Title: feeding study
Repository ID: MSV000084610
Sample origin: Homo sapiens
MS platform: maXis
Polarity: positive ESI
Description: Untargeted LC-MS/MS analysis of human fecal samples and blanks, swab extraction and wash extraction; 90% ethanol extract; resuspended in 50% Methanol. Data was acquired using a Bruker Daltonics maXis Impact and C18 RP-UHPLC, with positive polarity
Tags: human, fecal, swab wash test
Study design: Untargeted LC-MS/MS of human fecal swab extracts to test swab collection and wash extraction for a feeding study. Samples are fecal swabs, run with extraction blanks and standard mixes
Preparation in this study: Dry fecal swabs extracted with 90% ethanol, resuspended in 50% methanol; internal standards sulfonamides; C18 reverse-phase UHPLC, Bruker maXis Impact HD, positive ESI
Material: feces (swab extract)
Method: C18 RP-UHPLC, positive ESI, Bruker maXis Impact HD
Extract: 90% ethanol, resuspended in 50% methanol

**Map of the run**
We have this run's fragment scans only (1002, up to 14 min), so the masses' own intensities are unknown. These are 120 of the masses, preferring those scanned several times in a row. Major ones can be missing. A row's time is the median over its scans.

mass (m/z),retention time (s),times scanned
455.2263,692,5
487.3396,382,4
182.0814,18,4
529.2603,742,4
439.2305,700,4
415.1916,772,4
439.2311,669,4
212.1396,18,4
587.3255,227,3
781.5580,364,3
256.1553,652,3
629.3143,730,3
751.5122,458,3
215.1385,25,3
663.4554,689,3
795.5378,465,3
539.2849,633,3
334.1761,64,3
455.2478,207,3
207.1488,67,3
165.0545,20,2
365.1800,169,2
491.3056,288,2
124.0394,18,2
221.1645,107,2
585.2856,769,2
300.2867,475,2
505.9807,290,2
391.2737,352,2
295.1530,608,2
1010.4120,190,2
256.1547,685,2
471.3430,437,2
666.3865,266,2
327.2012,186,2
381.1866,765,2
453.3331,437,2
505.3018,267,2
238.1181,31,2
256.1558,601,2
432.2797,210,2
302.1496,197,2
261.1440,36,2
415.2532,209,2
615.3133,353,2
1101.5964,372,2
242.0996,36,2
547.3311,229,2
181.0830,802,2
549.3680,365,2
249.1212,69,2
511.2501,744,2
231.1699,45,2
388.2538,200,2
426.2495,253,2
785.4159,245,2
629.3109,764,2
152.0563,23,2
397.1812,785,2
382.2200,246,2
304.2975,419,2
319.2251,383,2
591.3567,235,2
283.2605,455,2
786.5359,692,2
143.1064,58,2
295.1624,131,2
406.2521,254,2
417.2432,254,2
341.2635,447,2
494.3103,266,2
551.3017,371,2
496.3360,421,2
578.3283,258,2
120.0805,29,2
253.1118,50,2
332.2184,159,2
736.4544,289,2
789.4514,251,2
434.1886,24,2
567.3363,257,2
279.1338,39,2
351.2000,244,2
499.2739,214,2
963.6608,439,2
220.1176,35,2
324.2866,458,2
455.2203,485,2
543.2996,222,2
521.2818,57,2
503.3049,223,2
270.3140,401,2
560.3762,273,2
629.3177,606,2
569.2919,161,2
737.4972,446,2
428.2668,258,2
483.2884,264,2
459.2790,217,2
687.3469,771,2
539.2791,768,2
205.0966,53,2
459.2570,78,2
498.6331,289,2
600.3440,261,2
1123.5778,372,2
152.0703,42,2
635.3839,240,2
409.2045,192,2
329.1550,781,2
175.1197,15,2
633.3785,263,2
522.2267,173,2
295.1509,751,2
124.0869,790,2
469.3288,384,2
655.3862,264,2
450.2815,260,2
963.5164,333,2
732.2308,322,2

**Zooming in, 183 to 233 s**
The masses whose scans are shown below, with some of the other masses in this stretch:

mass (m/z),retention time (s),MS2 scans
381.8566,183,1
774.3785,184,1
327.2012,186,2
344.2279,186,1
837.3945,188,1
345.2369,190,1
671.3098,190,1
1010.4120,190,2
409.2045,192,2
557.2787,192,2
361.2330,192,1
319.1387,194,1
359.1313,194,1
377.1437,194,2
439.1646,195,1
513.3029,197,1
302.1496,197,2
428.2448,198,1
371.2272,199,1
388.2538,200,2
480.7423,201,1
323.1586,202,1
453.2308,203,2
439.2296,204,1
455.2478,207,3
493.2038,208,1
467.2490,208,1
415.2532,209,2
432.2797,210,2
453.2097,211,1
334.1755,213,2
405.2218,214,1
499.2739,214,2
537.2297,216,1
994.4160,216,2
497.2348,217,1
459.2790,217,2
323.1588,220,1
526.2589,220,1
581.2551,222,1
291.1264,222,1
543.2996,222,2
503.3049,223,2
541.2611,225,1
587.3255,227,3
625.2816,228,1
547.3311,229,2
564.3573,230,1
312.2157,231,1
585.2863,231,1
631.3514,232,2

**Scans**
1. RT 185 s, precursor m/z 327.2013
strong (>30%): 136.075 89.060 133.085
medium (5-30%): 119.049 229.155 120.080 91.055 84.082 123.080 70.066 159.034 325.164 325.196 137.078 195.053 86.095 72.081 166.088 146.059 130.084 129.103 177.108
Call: Low-mass fragments fit 129.103 C6H13N2O+, 89.060 C4H9O2+, 86.095 C5H12N+, 84.082 C5H10N+, 72.081 C4H10N+, 70.066 C4H8N+. Commonly read as 89.060 (polyethylene glycol unit), though other structures fit. Candidate ion formulas, none certain: C15H27N4O4+ 0.13. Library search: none.

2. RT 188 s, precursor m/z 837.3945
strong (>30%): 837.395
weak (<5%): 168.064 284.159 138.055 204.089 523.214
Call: Best ion formula, uncertain: C40H58N6NaO12+. This ion alone may not settle the call. Confidence 0.52.
Annotated peaks:
- 138.055: C7H8NO2+
- 837.395: C40H58N6NaO12+ precursor

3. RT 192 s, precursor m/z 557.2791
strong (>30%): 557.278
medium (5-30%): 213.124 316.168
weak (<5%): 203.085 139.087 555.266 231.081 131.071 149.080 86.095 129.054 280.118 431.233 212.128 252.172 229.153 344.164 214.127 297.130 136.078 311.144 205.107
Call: Low-mass fragments fit 86.095 C5H12N+. Commonly read as 86.095 (leucine or isoleucine immonium), though other structures fit. No confident formula. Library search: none.

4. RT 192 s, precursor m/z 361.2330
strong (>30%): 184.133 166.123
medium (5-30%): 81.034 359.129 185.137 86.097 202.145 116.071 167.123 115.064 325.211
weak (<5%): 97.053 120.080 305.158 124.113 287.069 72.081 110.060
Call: Low-mass fragments fit 116.071 C5H10NO2+, 86.097 C5H12N+. Candidate ion formulas, none certain: C17H33N2O6+ 0.16. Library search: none.

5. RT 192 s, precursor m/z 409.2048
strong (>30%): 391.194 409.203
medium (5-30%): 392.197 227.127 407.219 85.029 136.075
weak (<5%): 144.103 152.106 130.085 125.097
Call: Ion C19H29N4O6+, likely [M+H]+ of C19H28N4O6; structure open. This scan alone may not settle the call. Confidence 0.74.
Annotated peaks:
- 85.029: C4H5O2+
- 130.085: C6H12NO2+
- 136.075: C8H10NO+
- 152.106: C9H14NO+
- 391.194: C19H27N4O5+
- 409.203: C19H29N4O6+ precursor

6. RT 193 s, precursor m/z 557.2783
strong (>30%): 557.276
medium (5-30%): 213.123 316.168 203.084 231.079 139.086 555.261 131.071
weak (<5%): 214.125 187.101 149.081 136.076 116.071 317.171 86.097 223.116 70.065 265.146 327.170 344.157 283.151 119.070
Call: Low-mass fragments fit 116.071 C5H10NO2+, 86.097 C5H12N+, 70.065 C4H8N+. No confident formula. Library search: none.

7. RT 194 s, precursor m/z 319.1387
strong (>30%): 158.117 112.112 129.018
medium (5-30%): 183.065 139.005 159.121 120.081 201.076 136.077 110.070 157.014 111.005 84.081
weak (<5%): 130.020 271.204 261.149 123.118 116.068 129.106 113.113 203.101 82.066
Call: Low-mass fragments fit 120.081 C8H10N+, 112.112 C7H14N+, 84.081 C5H10N+. Candidate ion formulas, none certain: C15H19N4O4+ 0.21. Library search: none.

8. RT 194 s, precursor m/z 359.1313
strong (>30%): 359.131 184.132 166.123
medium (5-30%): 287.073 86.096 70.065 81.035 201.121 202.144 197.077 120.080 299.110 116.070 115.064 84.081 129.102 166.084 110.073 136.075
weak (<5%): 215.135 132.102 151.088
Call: Mass differences fit C2H4O2 to 299.110, C6H10O5 to 197.077. Low-mass fragments fit 116.070 C5H10NO2+, 86.096 C5H12N+, 84.081 C5H10N+, 81.035 C5H5O+, 70.065 C4H8N+. Commonly read as 86.096 (leucine or isoleucine immonium), 70.065 (proline immonium), though other structures fit. No confident formula. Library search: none.

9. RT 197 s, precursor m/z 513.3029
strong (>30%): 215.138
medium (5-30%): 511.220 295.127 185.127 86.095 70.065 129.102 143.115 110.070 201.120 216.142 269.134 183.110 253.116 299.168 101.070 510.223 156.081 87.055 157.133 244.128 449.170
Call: Low-mass fragments fit 101.070 C4H9N2O+, 87.055 C3H7N2O+, 86.095 C5H12N+, 70.065 C4H8N+. Commonly read as 86.095 (leucine or isoleucine immonium), 70.065 (proline immonium), though other structures fit. No confident formula. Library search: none.

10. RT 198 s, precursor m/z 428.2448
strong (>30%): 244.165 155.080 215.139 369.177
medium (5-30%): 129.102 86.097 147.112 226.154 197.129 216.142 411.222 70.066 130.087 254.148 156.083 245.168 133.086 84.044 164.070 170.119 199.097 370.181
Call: Low-mass fragments fit 170.119 C9H16NO2+, 86.097 C5H12N+, 70.066 C4H8N+. Commonly read as 86.097 (leucine or isoleucine immonium), 70.066 (proline immonium), though other structures fit. No confident formula. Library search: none.

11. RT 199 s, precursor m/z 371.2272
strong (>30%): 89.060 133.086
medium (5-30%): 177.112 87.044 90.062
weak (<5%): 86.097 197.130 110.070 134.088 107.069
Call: Likely Octaethylene glycol, OCCOCCOCCOCCOCCOCCOCCOCCO (C16H34O9, [M+H]+). Confidence 0.89. Likely class: Organooxygen compounds.
Chance of each structure for C16H34O9 [M+H]+:
- 0.89 Octaethylene glycol, OCCOCCOCCOCCOCCOCCOCCOCCO
- 0.11 other
Annotated peaks:
- 87.044: C4H7O2+
- 89.060: C4H9O2+
- 133.086: C6H13O3+
- 177.112: C8H17O4+
- 197.130: C15H17+

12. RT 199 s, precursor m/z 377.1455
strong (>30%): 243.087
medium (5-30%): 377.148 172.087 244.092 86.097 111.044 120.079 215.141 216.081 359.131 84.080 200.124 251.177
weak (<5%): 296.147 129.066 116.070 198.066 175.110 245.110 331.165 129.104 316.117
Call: Likely Riboflavin, Cc1cc2nc3c(=O)[nH]c(=O)nc-3n(CC(O)C(O)C(O)CO)c2cc1C (C17H20N4O6, [M+H]+). Confidence 0.86.
Chance of each structure for C17H20N4O6 [M+H]+:
- 0.86 Riboflavin, Cc1cc2nc3c(=O)[nH]c(=O)nc-3n(CC(O)C(O)C(O)CO)c2cc1C
- 0.14 other
Annotated peaks:
- 84.080: C5H10N+
- 86.097: C5H12N+
- 111.044: C6H7O2+
- 116.070: C5H10NO2+
- 120.079: C8H10N+
- 129.066: C5H9N2O2+
- 172.087: C10H10N3+
- 175.110: C12H15O+
- 198.066: C11H8N3O+
- 216.081: C16H10N+
- 245.110: C10H17N2O5+
- 359.131: C17H19N4O5+
- 377.148: C17H21N4O6+ precursor

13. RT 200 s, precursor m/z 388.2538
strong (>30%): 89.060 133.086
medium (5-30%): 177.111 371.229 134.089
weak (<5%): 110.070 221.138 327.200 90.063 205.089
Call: Elutes with scan 11, and the two masses fit one molecule, C16H34O9, as [M+H]+ there and [M+NH4]+ here. Likely Octaethylene glycol, OCCOCCOCCOCCOCCOCCOCCOCCO (C16H34O9, [M+NH4]+). Confidence 0.87. Likely class: Organooxygen compounds.
Chance of each structure for C16H34O9 [M+NH4]+:
- 0.87 Octaethylene glycol, OCCOCCOCCOCCOCCOCCOCCOCCO
- 0.13 other
Annotated peaks:
- 89.060: C4H9O2+
- 133.086: C6H13O3+
- 177.111: C8H17O4+
- 371.229: C16H35O9+

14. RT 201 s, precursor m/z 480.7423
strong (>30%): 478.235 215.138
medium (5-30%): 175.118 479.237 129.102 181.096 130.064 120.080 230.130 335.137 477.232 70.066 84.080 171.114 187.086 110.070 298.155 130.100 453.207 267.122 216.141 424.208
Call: Low-mass fragments fit 84.080 C5H10N+, 70.066 C4H8N+. No confident formula. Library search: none.

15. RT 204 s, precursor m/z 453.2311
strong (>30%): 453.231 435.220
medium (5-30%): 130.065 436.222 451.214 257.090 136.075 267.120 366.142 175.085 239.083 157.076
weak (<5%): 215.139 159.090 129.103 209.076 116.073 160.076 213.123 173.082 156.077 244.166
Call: Best ion formula, uncertain: C19H34N4NaO7+. This ion alone may not settle the call. Confidence 0.50.
Annotated peaks:
- 129.103: C6H13N2O+
- 130.065: C9H8N+
- 136.075: C8H10NO+
- 157.076: C10H9N2+
- 160.076: C10H10NO+
- 257.090: C9H13N4O5+
- 435.220: C19H32N4NaO6+
- 453.231: C19H34N4NaO7+ precursor

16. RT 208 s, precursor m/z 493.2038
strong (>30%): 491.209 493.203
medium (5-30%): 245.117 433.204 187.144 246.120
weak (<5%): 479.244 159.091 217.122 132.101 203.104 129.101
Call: Best ion formula, uncertain: C20H38KO11+. This ion alone may not settle the call.

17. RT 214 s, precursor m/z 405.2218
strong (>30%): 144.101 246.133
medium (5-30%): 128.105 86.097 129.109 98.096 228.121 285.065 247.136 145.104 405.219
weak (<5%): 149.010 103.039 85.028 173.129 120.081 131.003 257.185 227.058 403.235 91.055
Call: Ion C18H33N2O8+, likely [M+H]+ of C18H32N2O8; structure open. Confidence 0.77. Likely class: Carboxylic acids and derivatives.
Annotated peaks:
- 85.028: C4H5O2+
- 86.097: C5H12N+
- 98.096: C6H12N+
- 103.039: C4H7O3+
- 128.105: C7H14NO+
- 144.101: C7H14NO2+
- 173.129: C8H17N2O2+
- 228.121: C11H18NO4+
- 246.133: C11H20NO5+
- 405.219: C18H33N2O8+ precursor

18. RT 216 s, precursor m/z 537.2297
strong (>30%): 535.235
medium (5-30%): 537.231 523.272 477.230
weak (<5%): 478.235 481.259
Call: Best ion formula, uncertain: C22H42KO12+. This ion alone may not settle the call. Some main peaks are unassigned, so the spectrum may be mixed.

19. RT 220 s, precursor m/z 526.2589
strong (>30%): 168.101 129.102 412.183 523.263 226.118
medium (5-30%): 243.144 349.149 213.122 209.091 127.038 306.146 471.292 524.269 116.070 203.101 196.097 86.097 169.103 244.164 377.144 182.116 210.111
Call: Low-mass fragments fit 116.070 C5H10NO2+, 86.097 C5H12N+. No confident formula. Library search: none.

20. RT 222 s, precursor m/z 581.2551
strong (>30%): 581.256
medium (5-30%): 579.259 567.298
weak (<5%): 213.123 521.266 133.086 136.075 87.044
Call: The ion is C24H46KO13+. This ion alone may not settle the call.

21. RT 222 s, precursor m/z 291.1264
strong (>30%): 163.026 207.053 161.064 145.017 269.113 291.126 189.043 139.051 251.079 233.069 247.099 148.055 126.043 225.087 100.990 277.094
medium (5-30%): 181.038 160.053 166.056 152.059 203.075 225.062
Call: Likely calcium adduct ion: CaC13H24O3Na+. Confidence 0.64.

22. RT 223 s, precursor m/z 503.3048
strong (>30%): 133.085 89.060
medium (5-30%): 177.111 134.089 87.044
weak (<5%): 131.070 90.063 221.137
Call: C22H46O12, seen as [M+H]+. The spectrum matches undecaethylene glycol, OCCOCCOCCOCCOCCOCCOCCOCCOCCOCCOCCO (MSI level 2). Class: Organic oxygen compounds > Organooxygen compounds.
Annotated peaks:
- 87.044: C4H7O2+
- 89.060: C4H9O2+
- 131.070: C6H11O3+
- 133.085: C6H13O3+
- 177.111: C8H17O4+
- 221.137: C10H21O5+

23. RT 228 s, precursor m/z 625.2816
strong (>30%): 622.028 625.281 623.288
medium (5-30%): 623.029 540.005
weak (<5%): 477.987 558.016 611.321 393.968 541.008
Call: Best ion formula, uncertain: C26H50KO14+. This ion alone may not settle the call. Some main peaks are unassigned, so the spectrum may be mixed.

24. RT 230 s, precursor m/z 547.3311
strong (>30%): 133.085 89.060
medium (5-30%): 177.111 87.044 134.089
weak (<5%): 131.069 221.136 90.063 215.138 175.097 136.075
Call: Likely dodecaethylene glycol, OCCOCCOCCOCCOCCOCCOCCOCCOCCOCCOCCOCCO (C24H50O13, [M+H]+). Confidence 0.83.
Chance of each structure for C24H50O13 [M+H]+:
- 0.83 dodecaethylene glycol, OCCOCCOCCOCCOCCOCCOCCOCCOCCOCCOCCOCCO
- 0.17 other
Annotated peaks:
- 87.044: C4H7O2+
- 89.060: C4H9O2+
- 131.069: C6H11O3+
- 133.085: C6H13O3+
- 177.111: C8H17O4+

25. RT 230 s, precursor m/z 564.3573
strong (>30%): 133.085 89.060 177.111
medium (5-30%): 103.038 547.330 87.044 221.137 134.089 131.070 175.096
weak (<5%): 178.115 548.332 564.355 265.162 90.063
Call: Elutes with scan 24, and the two masses fit one molecule, C24H50O13, as [M+H]+ there and [M+NH4]+ here. [M+NH4]+ of dodecaethylene glycol (C24H50O13); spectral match. OCCOCCOCCOCCOCCOCCOCCOCCOCCOCCOCCOCCO.
Annotated peaks:
- 87.044: C4H7O2+
- 89.060: C4H9O2+
- 131.070: C6H11O3+
- 133.085: C6H13O3+
- 175.096: C8H15O4+
- 177.111: C8H17O4+
- 221.137: C10H21O5+
- 265.162: C12H25O6+
- 547.330: C24H51O13+
- 564.355: C24H54NO13+ precursor

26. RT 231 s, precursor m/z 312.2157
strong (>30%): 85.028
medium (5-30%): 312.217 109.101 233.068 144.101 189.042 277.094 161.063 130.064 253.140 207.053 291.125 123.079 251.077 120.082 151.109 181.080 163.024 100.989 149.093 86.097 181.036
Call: Level 3: CAR 10:2 | C17H29NO4 | [M+H]+.
Annotated peaks:
- 85.028: C4H5O2+
- 86.097: C5H12N+
- 109.101: C8H13+
- 123.079: C8H11O+
- 130.064: C9H8N+
- 144.101: C7H14NO2+
- 253.140: C14H21O4+
- 312.217: C17H30NO4+ precursor

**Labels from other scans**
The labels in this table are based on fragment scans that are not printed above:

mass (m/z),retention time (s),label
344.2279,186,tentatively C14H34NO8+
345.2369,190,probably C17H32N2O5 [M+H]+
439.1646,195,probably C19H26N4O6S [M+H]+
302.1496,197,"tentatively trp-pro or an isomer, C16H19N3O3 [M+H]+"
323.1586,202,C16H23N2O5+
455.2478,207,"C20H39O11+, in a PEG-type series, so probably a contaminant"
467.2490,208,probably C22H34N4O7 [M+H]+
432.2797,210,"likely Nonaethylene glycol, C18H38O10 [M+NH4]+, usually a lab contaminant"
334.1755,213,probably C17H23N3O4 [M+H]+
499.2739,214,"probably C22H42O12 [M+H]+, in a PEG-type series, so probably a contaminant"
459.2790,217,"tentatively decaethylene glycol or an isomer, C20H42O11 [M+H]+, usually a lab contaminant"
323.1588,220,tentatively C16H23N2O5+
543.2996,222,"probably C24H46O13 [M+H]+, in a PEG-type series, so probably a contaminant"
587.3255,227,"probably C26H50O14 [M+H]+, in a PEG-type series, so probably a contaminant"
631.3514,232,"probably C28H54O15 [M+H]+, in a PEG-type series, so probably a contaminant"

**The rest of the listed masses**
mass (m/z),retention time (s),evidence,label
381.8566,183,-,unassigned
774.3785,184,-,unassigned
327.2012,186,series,"likely a PEG-type polymer or detergent, in a series with steps of C2H4O"
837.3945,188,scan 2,tentatively C40H58N6NaO12+
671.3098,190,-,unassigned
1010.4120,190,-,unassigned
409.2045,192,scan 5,probably C19H28N4O6 [M+H]+
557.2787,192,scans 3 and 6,unassigned
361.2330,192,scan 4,unassigned
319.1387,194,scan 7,unassigned
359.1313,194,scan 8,unassigned
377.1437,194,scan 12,"likely Riboflavin, C17H20N4O6 [M+H]+"
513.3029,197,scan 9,unassigned
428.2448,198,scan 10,unassigned
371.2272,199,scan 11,"likely Octaethylene glycol, C16H34O9 [M+H]+, usually a lab contaminant"
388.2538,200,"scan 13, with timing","probably [M+NH4]+ of the molecule that gives 371.2272 (likely Octaethylene glycol), usually a lab contaminant"
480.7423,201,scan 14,unassigned
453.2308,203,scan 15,tentatively C19H34N4NaO7+
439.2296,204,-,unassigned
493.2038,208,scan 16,tentatively C20H38KO11+
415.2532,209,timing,"probably [M+H]+ of the molecule that gives 432.2797 (likely Nonaethylene glycol), usually a lab contaminant"
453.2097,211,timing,"probably [M+K]+ of the molecule that gives 432.2797 (likely Nonaethylene glycol), usually a lab contaminant"
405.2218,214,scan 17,probably C18H32N2O8 [M+H]+
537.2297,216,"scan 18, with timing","probably [M+K]+ of the molecule that gives 499.2739 (C22H42O12), in a PEG-type series, so probably a contaminant"
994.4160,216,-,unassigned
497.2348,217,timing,"probably [M+K]+ of the molecule that gives 459.2790 (tentatively decaethylene glycol or an isomer), usually a lab contaminant"
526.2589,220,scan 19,unassigned
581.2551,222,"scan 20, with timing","probably [M+K]+ of the molecule that gives 543.2996 (C24H46O13), in a PEG-type series, so probably a contaminant"
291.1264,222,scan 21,probably a calcium adduct ion
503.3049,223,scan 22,"putatively undecaethylene glycol, C22H46O12 [M+H]+, usually a lab contaminant"
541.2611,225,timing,"probably [M+K]+ of the molecule that gives 503.3049 (putatively undecaethylene glycol), usually a lab contaminant"
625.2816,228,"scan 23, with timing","probably [M+K]+ of the molecule that gives 587.3255 (C26H50O14), in a PEG-type series, so probably a contaminant"
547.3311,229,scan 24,"likely dodecaethylene glycol, C24H50O13 [M+H]+, usually a lab contaminant"
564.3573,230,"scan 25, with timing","probably [M+NH4]+ of the molecule that gives 547.3311 (likely dodecaethylene glycol), usually a lab contaminant"
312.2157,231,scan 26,"CAR 10:2, C17H29NO4 [M+H]+"
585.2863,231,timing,"probably [M+K]+ of the molecule that gives 547.3311 (likely dodecaethylene glycol), usually a lab contaminant"

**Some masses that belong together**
- At 199 s, 2 masses probably come from one molecule, likely Octaethylene glycol (C16H34O9), usually a lab contaminant: 371.2272 [M+H]+ and 388.2538 [M+NH4]+.
- At 210 s, 3 masses probably come from one molecule, likely Nonaethylene glycol (C18H38O10), usually a lab contaminant: 432.2797 [M+NH4]+, 415.2532 [M+H]+ and 453.2097 [M+K]+.
- At 214 s, 2 masses probably come from one molecule, C22H42O12, in a PEG-type series, so probably a contaminant: 499.2739 [M+H]+ and 537.2297 [M+K]+.
- At 217 s, 2 masses probably come from one molecule, tentatively decaethylene glycol or an isomer (C20H42O11), usually a lab contaminant: 459.2790 [M+H]+ and 497.2348 [M+K]+.
- At 222 s, 2 masses probably come from one molecule, C24H46O13, in a PEG-type series, so probably a contaminant: 543.2996 [M+H]+ and 581.2551 [M+K]+.
- At 223 s, 2 masses probably come from one molecule, putatively undecaethylene glycol (C22H46O12), usually a lab contaminant: 503.3049 [M+H]+ and 541.2611 [M+K]+.
- At 227 s, 2 masses probably come from one molecule, C26H50O14, in a PEG-type series, so probably a contaminant: 587.3255 [M+H]+ and 625.2816 [M+K]+.
- At 229 s, 3 masses probably come from one molecule, likely dodecaethylene glycol (C24H50O13), usually a lab contaminant: 547.3311 [M+H]+, 564.3573 [M+NH4]+ and 585.2863 [M+K]+.